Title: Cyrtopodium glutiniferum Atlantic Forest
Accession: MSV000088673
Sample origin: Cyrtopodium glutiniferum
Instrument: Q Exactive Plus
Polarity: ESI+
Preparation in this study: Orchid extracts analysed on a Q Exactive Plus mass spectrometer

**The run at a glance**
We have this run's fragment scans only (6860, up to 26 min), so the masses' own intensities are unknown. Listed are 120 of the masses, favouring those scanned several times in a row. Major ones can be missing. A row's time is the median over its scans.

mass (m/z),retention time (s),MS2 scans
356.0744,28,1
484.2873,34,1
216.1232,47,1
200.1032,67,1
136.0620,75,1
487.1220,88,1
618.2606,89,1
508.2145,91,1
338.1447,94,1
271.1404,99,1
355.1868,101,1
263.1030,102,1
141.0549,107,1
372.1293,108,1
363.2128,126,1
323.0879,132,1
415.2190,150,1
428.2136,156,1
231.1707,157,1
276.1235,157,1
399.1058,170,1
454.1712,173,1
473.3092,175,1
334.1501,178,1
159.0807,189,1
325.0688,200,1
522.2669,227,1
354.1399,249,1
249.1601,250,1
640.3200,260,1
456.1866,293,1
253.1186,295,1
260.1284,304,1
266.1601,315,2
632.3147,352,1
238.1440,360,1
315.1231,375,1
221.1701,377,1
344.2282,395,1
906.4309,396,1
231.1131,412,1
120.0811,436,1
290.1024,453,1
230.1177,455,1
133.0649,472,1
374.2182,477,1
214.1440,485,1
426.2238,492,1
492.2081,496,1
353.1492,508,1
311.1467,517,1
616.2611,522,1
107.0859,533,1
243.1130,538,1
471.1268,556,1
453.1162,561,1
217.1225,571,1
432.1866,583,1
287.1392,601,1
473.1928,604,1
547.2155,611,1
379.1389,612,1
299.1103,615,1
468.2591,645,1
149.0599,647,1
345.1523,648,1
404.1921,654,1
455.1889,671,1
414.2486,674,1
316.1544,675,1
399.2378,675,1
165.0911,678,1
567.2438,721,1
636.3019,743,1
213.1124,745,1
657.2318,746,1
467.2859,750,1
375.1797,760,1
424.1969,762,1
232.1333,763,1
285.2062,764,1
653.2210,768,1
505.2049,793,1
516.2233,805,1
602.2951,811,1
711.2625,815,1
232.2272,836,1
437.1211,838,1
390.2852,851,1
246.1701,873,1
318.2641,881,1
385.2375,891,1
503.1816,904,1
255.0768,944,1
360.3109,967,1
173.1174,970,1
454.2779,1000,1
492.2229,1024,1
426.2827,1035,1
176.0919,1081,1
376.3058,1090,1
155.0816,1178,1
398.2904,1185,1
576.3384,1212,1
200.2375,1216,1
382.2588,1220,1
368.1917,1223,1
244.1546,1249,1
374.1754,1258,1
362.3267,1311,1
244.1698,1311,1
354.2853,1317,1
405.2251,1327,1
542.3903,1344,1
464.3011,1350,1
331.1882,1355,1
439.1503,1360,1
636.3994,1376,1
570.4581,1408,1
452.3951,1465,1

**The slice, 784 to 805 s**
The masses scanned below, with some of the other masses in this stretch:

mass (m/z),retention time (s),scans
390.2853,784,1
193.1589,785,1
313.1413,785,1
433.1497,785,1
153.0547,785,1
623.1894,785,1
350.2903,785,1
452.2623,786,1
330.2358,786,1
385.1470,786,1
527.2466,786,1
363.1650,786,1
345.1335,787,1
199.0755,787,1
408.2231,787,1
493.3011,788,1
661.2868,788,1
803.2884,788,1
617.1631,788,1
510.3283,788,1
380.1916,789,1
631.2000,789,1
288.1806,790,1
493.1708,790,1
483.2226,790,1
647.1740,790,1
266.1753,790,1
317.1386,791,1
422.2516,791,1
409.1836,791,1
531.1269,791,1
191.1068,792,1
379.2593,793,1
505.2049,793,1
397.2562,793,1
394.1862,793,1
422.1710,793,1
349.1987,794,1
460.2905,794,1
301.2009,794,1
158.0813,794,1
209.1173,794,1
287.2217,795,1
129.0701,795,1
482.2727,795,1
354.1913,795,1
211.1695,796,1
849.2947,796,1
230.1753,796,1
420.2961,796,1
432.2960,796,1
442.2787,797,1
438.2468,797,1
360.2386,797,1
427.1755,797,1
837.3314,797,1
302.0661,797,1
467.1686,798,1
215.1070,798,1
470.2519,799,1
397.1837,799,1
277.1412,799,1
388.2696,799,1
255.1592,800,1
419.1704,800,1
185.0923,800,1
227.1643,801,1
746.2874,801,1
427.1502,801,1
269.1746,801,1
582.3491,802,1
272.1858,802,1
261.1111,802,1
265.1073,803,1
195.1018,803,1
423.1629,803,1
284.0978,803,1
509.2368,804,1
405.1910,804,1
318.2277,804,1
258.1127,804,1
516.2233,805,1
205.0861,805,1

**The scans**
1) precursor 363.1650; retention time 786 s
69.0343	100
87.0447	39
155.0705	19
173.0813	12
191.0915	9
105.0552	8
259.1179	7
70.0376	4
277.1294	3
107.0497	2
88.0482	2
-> [M+H]+ of C16H26O9, probably CC(O)CC(=O)OC(C)CC(=O)OC(C)CC(=O)OC(C)CC(=O)O.
Ranked candidates for C16H26O9 [M+H]+: 0.72 CC(O)CC(=O)OC(C)CC(=O)OC(C)CC(=O)OC(C)CC(=O)O | 0.28 not listed
Annotated peaks: 69.0343: C4H5O+ | 87.0447: C4H7O2+ | 105.0552: C4H9O3+ | 155.0705: C8H11O3+ | 173.0813: C8H13O4+ | 191.0915: C8H15O5+ | 259.1179: C12H19O6+

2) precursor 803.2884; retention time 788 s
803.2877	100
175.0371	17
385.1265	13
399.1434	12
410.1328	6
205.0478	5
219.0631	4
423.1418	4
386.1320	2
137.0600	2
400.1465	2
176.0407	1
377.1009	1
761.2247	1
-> Ion C41H48NaO15+, likely [M+Na]+ of C41H48O15; structure open.
Ranked candidates for C41H48O15 [M+Na]+: 0.21 COc1cc(C(O)C(CO)Oc2ccc(C(O)C(CO)Oc3c(OC)cc(C4Oc5c(OC)cc(C=CCO)cc5C4CO)cc3OC)cc2OC)ccc1O (in silico) | 0.79 not listed
Annotated peaks: 137.0600: C8H9O2+ | 175.0371: C8H8NaO3+ | 205.0478: C9H10NaO4+ | 219.0631: C10H12NaO4+ | 377.1009: C20H18NaO6+ | 385.1265: C19H22NaO7+ | 399.1434: C20H24NaO7+ | 410.1328: C30H18O2+• | 803.2877: precursor

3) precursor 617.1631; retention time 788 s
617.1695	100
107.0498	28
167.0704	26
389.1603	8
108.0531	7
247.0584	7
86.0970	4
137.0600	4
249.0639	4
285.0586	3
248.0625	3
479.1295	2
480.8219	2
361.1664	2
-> Fragments with one fitting formula: 107.0498 C7H7O+, 86.0970 C5H12N+. Formula: undetermined. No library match.

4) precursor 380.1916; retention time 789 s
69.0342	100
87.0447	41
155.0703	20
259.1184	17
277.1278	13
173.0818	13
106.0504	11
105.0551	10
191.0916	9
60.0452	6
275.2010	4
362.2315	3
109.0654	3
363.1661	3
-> Comes out with scan 1, and together they fit one molecule, C16H26O9, as [M+H]+ there and [M+NH4]+ here. [M+NH4]+ of C16H26O9, probably CC(O)CC(=O)OC(C)CC(=O)OC(C)CC(=O)OC(C)CC(=O)O. Class: Carboxylic acids and derivatives.
Ranked candidates for C16H26O9 [M+NH4]+: 0.76 CC(O)CC(=O)OC(C)CC(=O)OC(C)CC(=O)OC(C)CC(=O)O | 0.24 not listed
Annotated peaks: 69.0342: C4H5O+ | 87.0447: C4H7O2+ | 105.0551: C4H9O3+ | 155.0703: C8H11O3+ | 173.0818: C8H13O4+ | 191.0916: C8H15O5+ | 259.1184: C12H19O6+

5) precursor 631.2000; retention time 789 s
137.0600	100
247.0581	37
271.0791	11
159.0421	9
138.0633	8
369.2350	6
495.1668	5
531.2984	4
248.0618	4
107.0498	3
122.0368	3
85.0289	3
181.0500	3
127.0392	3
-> Ion C29H36NaO14+, likely [M+Na]+ of C29H36O14; structure open.
Annotated peaks: 137.0600: C8H9O2+ | 159.0421: C8H8NaO2+ | 247.0581: C11H12NaO5+ | 271.0791: C10H16NaO7+ | 495.1668: C27H27O9+

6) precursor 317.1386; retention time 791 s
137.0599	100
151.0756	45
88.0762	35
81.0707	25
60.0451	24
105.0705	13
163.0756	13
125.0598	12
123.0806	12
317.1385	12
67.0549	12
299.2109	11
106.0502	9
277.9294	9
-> Ion C18H21O5+, likely [M+H]+ of C18H20O5; structure open.
Annotated peaks: 67.0549: C5H7+ | 81.0707: C6H9+ | 105.0705: C8H9+ | 123.0806: C8H11O+ | 125.0598: C7H9O2+ | 137.0599: C8H9O2+ | 151.0756: C9H11O2+ | 163.0756: C10H11O2+ | 317.1385: precursor

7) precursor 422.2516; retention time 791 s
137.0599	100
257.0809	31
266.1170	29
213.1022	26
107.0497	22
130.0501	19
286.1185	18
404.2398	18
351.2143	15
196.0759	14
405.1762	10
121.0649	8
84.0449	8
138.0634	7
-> Fragments with one fitting formula: 130.0501 C5H8NO3+, 121.0649 C8H9O+, 107.0497 C7H7O+, 84.0449 C4H6NO+. Formula: undetermined. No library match.

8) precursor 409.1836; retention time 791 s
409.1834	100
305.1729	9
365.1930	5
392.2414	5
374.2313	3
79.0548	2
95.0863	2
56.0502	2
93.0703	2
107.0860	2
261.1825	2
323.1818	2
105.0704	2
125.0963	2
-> Ion formula probably C19H30NaO8+. A better scan would help confirm this.
Annotated peaks: 79.0548: C6H7+ | 93.0703: C7H9+ | 95.0863: C7H11+ | 105.0704: C8H9+ | 107.0860: C8H11+ | 125.0963: C8H13O+ | 305.1729: C16H26NaO4+ | 409.1834: precursor

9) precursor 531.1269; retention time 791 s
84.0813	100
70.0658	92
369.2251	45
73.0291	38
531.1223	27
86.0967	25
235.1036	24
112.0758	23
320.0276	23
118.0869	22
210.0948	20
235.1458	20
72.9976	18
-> Fragments with one fitting formula: 118.0869 C5H12NO2+, 112.0758 C6H10NO+, 86.0967 C5H12N+, 84.0813 C5H10N+, 73.0291 C3H5O2+, 70.0658 C4H8N+. Commonly read as 86.0967 (leucine or isoleucine immonium), 84.0813 (lysine or pipecolate immonium), 70.0658 (proline immonium), though other structures fit. Formula: undetermined. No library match.

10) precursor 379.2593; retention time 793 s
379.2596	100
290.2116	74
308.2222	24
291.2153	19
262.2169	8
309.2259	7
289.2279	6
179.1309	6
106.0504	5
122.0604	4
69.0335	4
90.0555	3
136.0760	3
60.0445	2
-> Ion C21H35N2O4+, likely [M+H]+ of C21H34N2O4; structure open.

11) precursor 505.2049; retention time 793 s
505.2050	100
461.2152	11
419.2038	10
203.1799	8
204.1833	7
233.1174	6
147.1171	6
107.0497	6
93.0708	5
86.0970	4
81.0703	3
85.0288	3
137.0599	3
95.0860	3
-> Fragments with one fitting formula: 147.1171 C11H15+, 107.0497 C7H7O+, 95.0860 C7H11+, 86.0970 C5H12N+, 85.0288 C4H5O2+, 81.0703 C6H9+. Commonly read as 86.0970 (leucine or isoleucine immonium), though other structures fit. Formula: undetermined. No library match.

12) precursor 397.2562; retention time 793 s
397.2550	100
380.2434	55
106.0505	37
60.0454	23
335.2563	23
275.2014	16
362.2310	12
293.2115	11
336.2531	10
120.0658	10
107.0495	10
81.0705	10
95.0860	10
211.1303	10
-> Fragments with one fitting formula: 120.0658 C4H10NO3+, 107.0495 C7H7O+, 106.0505 C3H8NO3+, 95.0860 C7H11+, 81.0705 C6H9+. Formula: undetermined. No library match.

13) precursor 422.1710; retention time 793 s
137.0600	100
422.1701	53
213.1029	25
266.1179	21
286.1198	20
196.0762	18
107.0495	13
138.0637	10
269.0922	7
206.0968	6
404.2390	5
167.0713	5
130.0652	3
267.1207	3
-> Tentative formulas, best first: C23H24N3O5+ 0.72. Top candidate: [M+H]+ of C23H23N3O5. If C23H24N3O5+: peaks explained: 286.1198 C15H16N3O3+, 269.0922 C15H13N2O3+, 266.1179 C17H16NO2+, 213.1029 C13H13N2O+, 206.0968 C15H12N+, 196.0762 C13H10NO+, 167.0713 C9H11O3+, 137.0600 C8H9O2+, 107.0495 C7H7O+. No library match.

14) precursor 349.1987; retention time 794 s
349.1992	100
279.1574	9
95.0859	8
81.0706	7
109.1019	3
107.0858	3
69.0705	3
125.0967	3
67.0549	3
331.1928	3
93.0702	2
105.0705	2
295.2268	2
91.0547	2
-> Ion formula probably C18H30NaO5+.
Annotated peaks: 67.0549: C5H7+ | 69.0705: C5H9+ | 81.0706: C6H9+ | 91.0547: C7H7+ | 93.0702: C7H9+ | 95.0859: C7H11+ | 105.0705: C8H9+ | 107.0858: C8H11+ | 109.1019: C8H13+ | 125.0967: C8H13O+ | 279.1574: C14H24NaO4+ | 349.1992: precursor

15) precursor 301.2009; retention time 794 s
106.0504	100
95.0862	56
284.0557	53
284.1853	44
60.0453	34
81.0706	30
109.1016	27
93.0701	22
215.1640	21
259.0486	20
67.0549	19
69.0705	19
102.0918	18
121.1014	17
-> Ion formula probably C16H29O5+. Another ion of the same compound would help confirm this.

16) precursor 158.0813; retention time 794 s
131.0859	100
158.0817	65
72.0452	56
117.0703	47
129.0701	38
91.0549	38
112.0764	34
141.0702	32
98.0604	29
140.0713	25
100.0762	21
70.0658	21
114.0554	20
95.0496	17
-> Ion C7H12NO3+, likely [M+H]+ of C7H11NO3; structure open.

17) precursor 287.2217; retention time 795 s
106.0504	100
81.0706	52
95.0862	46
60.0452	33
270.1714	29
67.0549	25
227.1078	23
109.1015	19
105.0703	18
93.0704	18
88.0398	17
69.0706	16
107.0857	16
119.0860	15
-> Ion formula probably C16H31O4+.
Annotated peaks: 67.0549: C5H7+ | 69.0706: C5H9+ | 81.0706: C6H9+ | 93.0704: C7H9+ | 95.0862: C7H11+ | 105.0703: C8H9+ | 107.0857: C8H11+ | 109.1015: C8H13+ | 119.0860: C9H11+

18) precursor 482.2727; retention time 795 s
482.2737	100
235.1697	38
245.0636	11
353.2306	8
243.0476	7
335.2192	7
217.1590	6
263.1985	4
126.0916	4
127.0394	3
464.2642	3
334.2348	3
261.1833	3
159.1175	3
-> Ion C23H41NNaO8+, likely [M+Na]+ of C23H41NO8; structure open. Another ion of the same compound would help confirm this.
Annotated peaks: 126.0916: C7H12NO+ | 127.0394: C6H7O3+ | 159.1175: C12H15+ | 217.1590: C15H21O+ | 235.1697: C15H23O2+ | 243.0476: C8H12NaO7+ | 245.0636: C8H14NaO7+ | 261.1833: C15H26NaO2+ | 263.1985: C15H28NaO2+ | 353.2306: C18H34NaO5+ | 464.2642: C23H39NNaO7+ | 482.2737: precursor

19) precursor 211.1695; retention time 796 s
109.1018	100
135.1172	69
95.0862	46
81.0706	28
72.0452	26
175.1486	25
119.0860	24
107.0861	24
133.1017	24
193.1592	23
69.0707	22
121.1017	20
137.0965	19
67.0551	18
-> Ion C13H23O2+, likely [M+H]+ of C13H22O2; structure open.
Annotated peaks: 67.0551: C5H7+ | 69.0707: C5H9+ | 81.0706: C6H9+ | 95.0862: C7H11+ | 107.0861: C8H11+ | 109.1018: C8H13+ | 121.1017: C9H13+ | 133.1017: C10H13+ | 135.1172: C10H15+ | 137.0965: C9H13O+ | 175.1486: C13H19+ | 193.1592: C13H21O+

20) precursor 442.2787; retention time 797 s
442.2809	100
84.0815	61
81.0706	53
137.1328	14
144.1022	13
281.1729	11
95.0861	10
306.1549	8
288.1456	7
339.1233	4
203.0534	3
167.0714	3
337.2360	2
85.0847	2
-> Fragments with one fitting formula: 144.1022 C7H14NO2+, 137.1328 C10H17+, 95.0861 C7H11+, 84.0815 C5H10N+, 81.0706 C6H9+. Commonly read as 84.0815 (lysine or pipecolate immonium), though other structures fit. Formula: undetermined. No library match.

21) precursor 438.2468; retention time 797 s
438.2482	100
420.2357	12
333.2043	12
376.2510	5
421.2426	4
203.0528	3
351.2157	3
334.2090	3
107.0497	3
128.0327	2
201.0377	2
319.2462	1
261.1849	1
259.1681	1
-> Ion C21H37NNaO7+, likely [M+Na]+ of C21H37NO7; structure open.

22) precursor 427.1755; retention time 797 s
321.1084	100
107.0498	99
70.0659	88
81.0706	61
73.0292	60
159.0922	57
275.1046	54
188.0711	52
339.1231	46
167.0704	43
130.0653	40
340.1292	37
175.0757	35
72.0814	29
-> Fragments with one fitting formula: 159.0922 C10H11N2+, 130.0653 C9H8N+, 107.0498 C7H7O+, 81.0706 C6H9+, 73.0292 C3H5O2+, 72.0814 C4H10N+, 70.0659 C4H8N+. Commonly read as 159.0922 (tryptophan immonium), 130.0653 (indole methylene), 70.0659 (proline immonium), though other structures fit. Formula: undetermined. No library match.

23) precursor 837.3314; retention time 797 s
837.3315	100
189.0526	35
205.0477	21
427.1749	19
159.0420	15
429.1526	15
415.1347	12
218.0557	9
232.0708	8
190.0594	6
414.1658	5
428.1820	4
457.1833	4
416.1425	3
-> Ion C42H54NaO16+, likely [M+Na]+ of C42H54O16; structure open. A better scan would help confirm this.
Annotated peaks: 159.0420: C8H8NaO2+ | 189.0526: C9H10NaO3+ | 205.0477: C9H10NaO4+ | 218.0557: C10H11NaO4+• | 232.0708: C11H13NaO4+• | 414.1658: C21H27NaO7+• | 415.1347: C29H19O3+ | 427.1749: C22H28NaO7+ | 428.1820: C22H29NaO7+• | 429.1526: C21H26NaO8+ | 837.3315: precursor

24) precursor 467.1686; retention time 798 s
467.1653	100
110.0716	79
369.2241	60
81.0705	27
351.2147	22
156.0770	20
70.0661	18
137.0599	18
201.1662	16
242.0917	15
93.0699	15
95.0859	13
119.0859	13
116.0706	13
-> Fragments with one fitting formula: 156.0770 C6H10N3O2+, 119.0859 C9H11+, 116.0706 C5H10NO2+, 110.0716 C5H8N3+, 95.0859 C7H11+, 93.0699 C7H9+, 81.0705 C6H9+. Commonly read as 110.0716 (histidine immonium), though other structures fit. Formula: undetermined. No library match.

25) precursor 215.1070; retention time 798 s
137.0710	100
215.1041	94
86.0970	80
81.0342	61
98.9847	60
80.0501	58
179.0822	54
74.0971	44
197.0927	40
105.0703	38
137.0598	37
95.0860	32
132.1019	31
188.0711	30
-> Losses from the precursor: C6H6 to 137.0598. Fragments with one fitting formula: 105.0703 C8H9+, 95.0860 C7H11+, 86.0970 C5H12N+, 81.0342 C5H5O+, 80.0501 C5H6N+, 74.0971 C4H12N+. Commonly read as 86.0970 (leucine or isoleucine immonium), though other structures fit. Formula: undetermined. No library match.

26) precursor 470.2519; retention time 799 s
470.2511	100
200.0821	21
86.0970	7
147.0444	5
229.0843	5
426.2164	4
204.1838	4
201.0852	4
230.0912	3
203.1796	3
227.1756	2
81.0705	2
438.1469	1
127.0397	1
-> Ion C22H41KNO7+, likely [M+K]+ of C22H41NO7; structure open. Another ion of the same compound would help confirm this.
Annotated peaks: 81.0705: C6H9+ | 86.0970: C5H12N+ | 127.0397: C6H7O3+ | 147.0444: C9H7O2+ | 203.1796: C15H23+ | 229.0843: C9H18KO4+ | 470.2511: precursor

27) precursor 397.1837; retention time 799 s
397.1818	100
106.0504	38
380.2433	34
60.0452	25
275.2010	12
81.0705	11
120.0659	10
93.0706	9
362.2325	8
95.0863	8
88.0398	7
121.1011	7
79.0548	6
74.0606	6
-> Fragments with one fitting formula: 120.0659 C4H10NO3+, 106.0504 C3H8NO3+, 95.0863 C7H11+, 93.0706 C7H9+, 88.0398 C3H6NO2+, 81.0705 C6H9+, 79.0548 C6H7+, 74.0606 C3H8NO+. Formula: undetermined. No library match.

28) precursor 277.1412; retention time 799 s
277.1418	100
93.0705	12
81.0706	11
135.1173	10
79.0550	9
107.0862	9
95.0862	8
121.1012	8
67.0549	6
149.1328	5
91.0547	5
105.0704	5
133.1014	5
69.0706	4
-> Ion C14H22NaO4+, likely [M+Na]+ of C14H22O4; structure open.
Annotated peaks: 67.0549: C5H7+ | 69.0706: C5H9+ | 79.0550: C6H7+ | 81.0706: C6H9+ | 91.0547: C7H7+ | 93.0705: C7H9+ | 95.0862: C7H11+ | 105.0704: C8H9+ | 107.0862: C8H11+ | 121.1012: C9H13+ | 133.1014: C10H13+ | 135.1173: C10H15+ | 149.1328: C11H17+ | 277.1418: precursor

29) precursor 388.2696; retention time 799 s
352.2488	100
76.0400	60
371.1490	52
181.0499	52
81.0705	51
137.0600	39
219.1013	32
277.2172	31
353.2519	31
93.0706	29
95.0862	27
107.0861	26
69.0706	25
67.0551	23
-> Ion C20H38NO6+, likely [M+H]+ of C20H37NO6; structure open.
Annotated peaks: 67.0551: C5H7+ | 69.0706: C5H9+ | 76.0400: C2H6NO2+ | 81.0705: C6H9+ | 93.0706: C7H9+ | 95.0862: C7H11+ | 107.0861: C8H11+ | 137.0600: C8H9O2+ | 181.0499: C9H9O4+ | 277.2172: C18H29O2+ | 352.2488: C20H34NO4+

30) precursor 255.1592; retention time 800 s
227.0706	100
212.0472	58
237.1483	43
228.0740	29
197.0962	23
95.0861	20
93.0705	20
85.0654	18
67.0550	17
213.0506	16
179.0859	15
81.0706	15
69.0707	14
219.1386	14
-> Ion C14H23O4+, likely [M+H]+ of C14H22O4; structure open.

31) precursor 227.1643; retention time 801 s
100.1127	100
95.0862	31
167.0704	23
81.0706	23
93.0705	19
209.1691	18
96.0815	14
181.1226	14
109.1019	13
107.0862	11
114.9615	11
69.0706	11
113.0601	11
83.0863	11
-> Ion C13H23O3+, likely [M+H]+ of C13H22O3; structure open.

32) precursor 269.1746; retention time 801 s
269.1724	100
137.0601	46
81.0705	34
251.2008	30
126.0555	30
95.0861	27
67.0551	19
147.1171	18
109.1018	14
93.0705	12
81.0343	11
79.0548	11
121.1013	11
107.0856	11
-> Fragments with one fitting formula: 147.1171 C11H15+, 121.1013 C9H13+, 109.1018 C8H13+, 107.0856 C8H11+, 95.0861 C7H11+, 93.0705 C7H9+, 81.0705 C6H9+, 81.0343 C5H5O+, 79.0548 C6H7+. Formula: undetermined. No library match.

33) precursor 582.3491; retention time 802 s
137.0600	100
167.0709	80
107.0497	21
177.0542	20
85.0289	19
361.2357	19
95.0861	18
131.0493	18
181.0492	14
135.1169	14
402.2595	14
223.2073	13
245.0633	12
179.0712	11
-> Ion C27H52NO12+, likely [M+NH4]+ of C27H48O12; structure open. A better scan would help confirm this.
Annotated peaks: 85.0289: C4H5O2+ | 95.0861: C7H11+ | 107.0497: C7H7O+ | 131.0493: C9H7O+ | 135.1169: C10H15+ | 137.0600: C8H9O2+ | 167.0709: C9H11O3+ | 179.0712: C10H11O3+ | 223.2073: C15H27O+

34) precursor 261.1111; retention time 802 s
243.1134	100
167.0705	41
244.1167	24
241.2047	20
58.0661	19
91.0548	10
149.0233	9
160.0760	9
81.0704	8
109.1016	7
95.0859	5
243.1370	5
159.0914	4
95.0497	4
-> Fragments with one fitting formula: 109.1016 C8H13+, 91.0548 C7H7+, 81.0704 C6H9+. Formula: undetermined. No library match.

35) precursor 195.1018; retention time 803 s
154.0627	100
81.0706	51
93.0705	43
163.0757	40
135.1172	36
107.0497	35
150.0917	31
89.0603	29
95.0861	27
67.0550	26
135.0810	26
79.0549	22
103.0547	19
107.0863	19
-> [M+H]+ of C11H14O3; probably Methoxyeugenol, C=CCc1cc(OC)c(O)c(OC)c1 or a near isomer.
Ranked candidates for C11H14O3 [M+H]+: 0.18 Methoxyeugenol, C=CCc1cc(OC)c(O)c(OC)c1 | 0.82 not listed
Annotated peaks: 67.0550: C5H7+ | 79.0549: C6H7+ | 81.0706: C6H9+ | 93.0705: C7H9+ | 95.0861: C7H11+ | 103.0547: C8H7+ | 107.0497: C7H7O+ | 107.0863: C8H11+ | 135.0810: C9H11O+ | 154.0627: C8H10O3+• | 163.0757: C10H11O2+

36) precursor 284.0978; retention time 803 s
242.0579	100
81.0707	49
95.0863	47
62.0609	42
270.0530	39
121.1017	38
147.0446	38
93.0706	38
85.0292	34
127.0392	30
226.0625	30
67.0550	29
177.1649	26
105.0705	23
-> Fragments with one fitting formula: 95.0863 C7H11+, 93.0706 C7H9+, 85.0292 C4H5O2+, 81.0707 C6H9+, 67.0550 C5H7+. Formula: undetermined. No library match.

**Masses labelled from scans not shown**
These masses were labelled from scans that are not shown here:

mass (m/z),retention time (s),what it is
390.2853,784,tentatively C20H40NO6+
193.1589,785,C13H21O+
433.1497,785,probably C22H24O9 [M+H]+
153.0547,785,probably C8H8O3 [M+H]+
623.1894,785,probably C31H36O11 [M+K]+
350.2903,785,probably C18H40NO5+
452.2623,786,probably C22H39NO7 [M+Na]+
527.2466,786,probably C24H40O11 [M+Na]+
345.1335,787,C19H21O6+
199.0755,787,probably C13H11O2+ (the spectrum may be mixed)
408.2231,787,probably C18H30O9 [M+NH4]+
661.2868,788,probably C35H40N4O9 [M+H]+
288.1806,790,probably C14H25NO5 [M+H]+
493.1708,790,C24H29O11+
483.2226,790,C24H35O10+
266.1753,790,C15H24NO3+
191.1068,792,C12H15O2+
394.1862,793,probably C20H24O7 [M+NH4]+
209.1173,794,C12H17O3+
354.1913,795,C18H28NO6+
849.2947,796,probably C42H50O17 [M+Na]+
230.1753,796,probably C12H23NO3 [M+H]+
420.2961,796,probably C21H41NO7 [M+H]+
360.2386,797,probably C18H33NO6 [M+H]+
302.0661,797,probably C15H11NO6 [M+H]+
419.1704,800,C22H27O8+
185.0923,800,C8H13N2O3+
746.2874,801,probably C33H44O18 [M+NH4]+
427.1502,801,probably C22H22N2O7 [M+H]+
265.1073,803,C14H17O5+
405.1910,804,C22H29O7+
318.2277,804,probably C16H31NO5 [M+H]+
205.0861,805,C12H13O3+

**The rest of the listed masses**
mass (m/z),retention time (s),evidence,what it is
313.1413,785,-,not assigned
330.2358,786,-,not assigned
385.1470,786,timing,probably [M+Na]+ of the molecule that gives 363.1650 (C16H26O9)
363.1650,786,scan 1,"likely CC(O)CC(=O)OC(C)CC(=O)OC(C)CC(=O)OC(C)CC(=O)O, C16H26O9 [M+H]+"
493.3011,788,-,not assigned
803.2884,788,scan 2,probably C41H48O15 [M+Na]+
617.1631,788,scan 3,not assigned
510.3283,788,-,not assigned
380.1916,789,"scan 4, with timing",probably [M+NH4]+ of the molecule that gives 363.1650 (C16H26O9)
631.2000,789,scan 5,probably C29H36O14 [M+Na]+
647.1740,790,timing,probably [M+K]+ of the molecule that gives 631.2000 (C29H36O14)
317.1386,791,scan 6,probably C18H20O5 [M+H]+
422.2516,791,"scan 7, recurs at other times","not assigned (perhaps background, or a peak's tail)"
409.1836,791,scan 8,tentatively C19H30NaO8+
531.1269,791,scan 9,not assigned
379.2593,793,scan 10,probably C21H34N2O4 [M+H]+
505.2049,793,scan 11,not assigned
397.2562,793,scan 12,not assigned
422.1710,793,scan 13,not assigned
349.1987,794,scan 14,tentatively C18H30NaO5+
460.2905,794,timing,probably [M+H]+ of the molecule that gives 482.2727 (C23H41NO8)
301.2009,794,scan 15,tentatively C16H29O5+
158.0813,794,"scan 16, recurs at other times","probably C7H11NO3 [M+H]+ (perhaps background, or a peak's tail)"
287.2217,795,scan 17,tentatively C16H31O4+
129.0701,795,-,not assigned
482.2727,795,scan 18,probably C23H41NO8 [M+Na]+
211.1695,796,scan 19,probably C13H22O2 [M+H]+
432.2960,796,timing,probably [M+H]+ of the molecule that gives 470.2519 (C22H41NO7)
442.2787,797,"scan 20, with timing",probably [M+Na]+ of the molecule that gives 420.2961 (C21H41NO7)
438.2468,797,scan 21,probably C21H37NO7 [M+Na]+
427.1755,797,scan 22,not assigned
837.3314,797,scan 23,probably C42H54O16 [M+Na]+
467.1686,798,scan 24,not assigned
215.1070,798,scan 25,not assigned
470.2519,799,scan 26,probably C22H41NO7 [M+K]+
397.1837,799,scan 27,not assigned
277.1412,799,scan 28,probably C14H22O4 [M+Na]+
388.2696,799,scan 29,probably C20H37NO6 [M+H]+
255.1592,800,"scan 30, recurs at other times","probably C14H22O4 [M+H]+ (perhaps background, or a peak's tail)"
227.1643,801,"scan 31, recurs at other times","probably C13H22O3 [M+H]+ (perhaps background, or a peak's tail)"
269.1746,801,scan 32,not assigned
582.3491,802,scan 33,probably C27H48O12 [M+NH4]+
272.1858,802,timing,probably [M+NH4]+ of the molecule that gives 277.1412 (C14H22O4)
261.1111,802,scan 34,not assigned
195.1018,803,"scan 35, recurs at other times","likely Methoxyeugenol or an isomer, C11H14O3 [M+H]+ (perhaps background, or a peak's tail)"
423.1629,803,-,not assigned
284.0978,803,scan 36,not assigned
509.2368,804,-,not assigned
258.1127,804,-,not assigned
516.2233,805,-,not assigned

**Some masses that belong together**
- At 786 s, 3 masses probably come from one molecule, likely CC(O)CC(=O)OC(C)CC(=O)OC(C)CC(=O)OC(C)CC(=O)O (C16H26O9): 363.1650 [M+H]+, 385.1470 [M+Na]+ and 380.1916 [M+NH4]+.
- At 789 s, 2 masses probably come from one molecule, C29H36O14: 631.2000 [M+Na]+ and 647.1740 [M+K]+.
- At 795 s, 2 masses probably come from one molecule, C23H41NO8: 482.2727 [M+Na]+ and 460.2905 [M+H]+.
- At 796 s, 2 masses probably come from one molecule, C21H41NO7: 420.2961 [M+H]+ and 442.2787 [M+Na]+.
- At 799 s, 2 masses probably come from one molecule, C22H41NO7: 470.2519 [M+K]+ and 432.2960 [M+H]+.
- At 799 s, 2 masses probably come from one molecule, C14H22O4: 277.1412 [M+Na]+ and 272.1858 [M+NH4]+.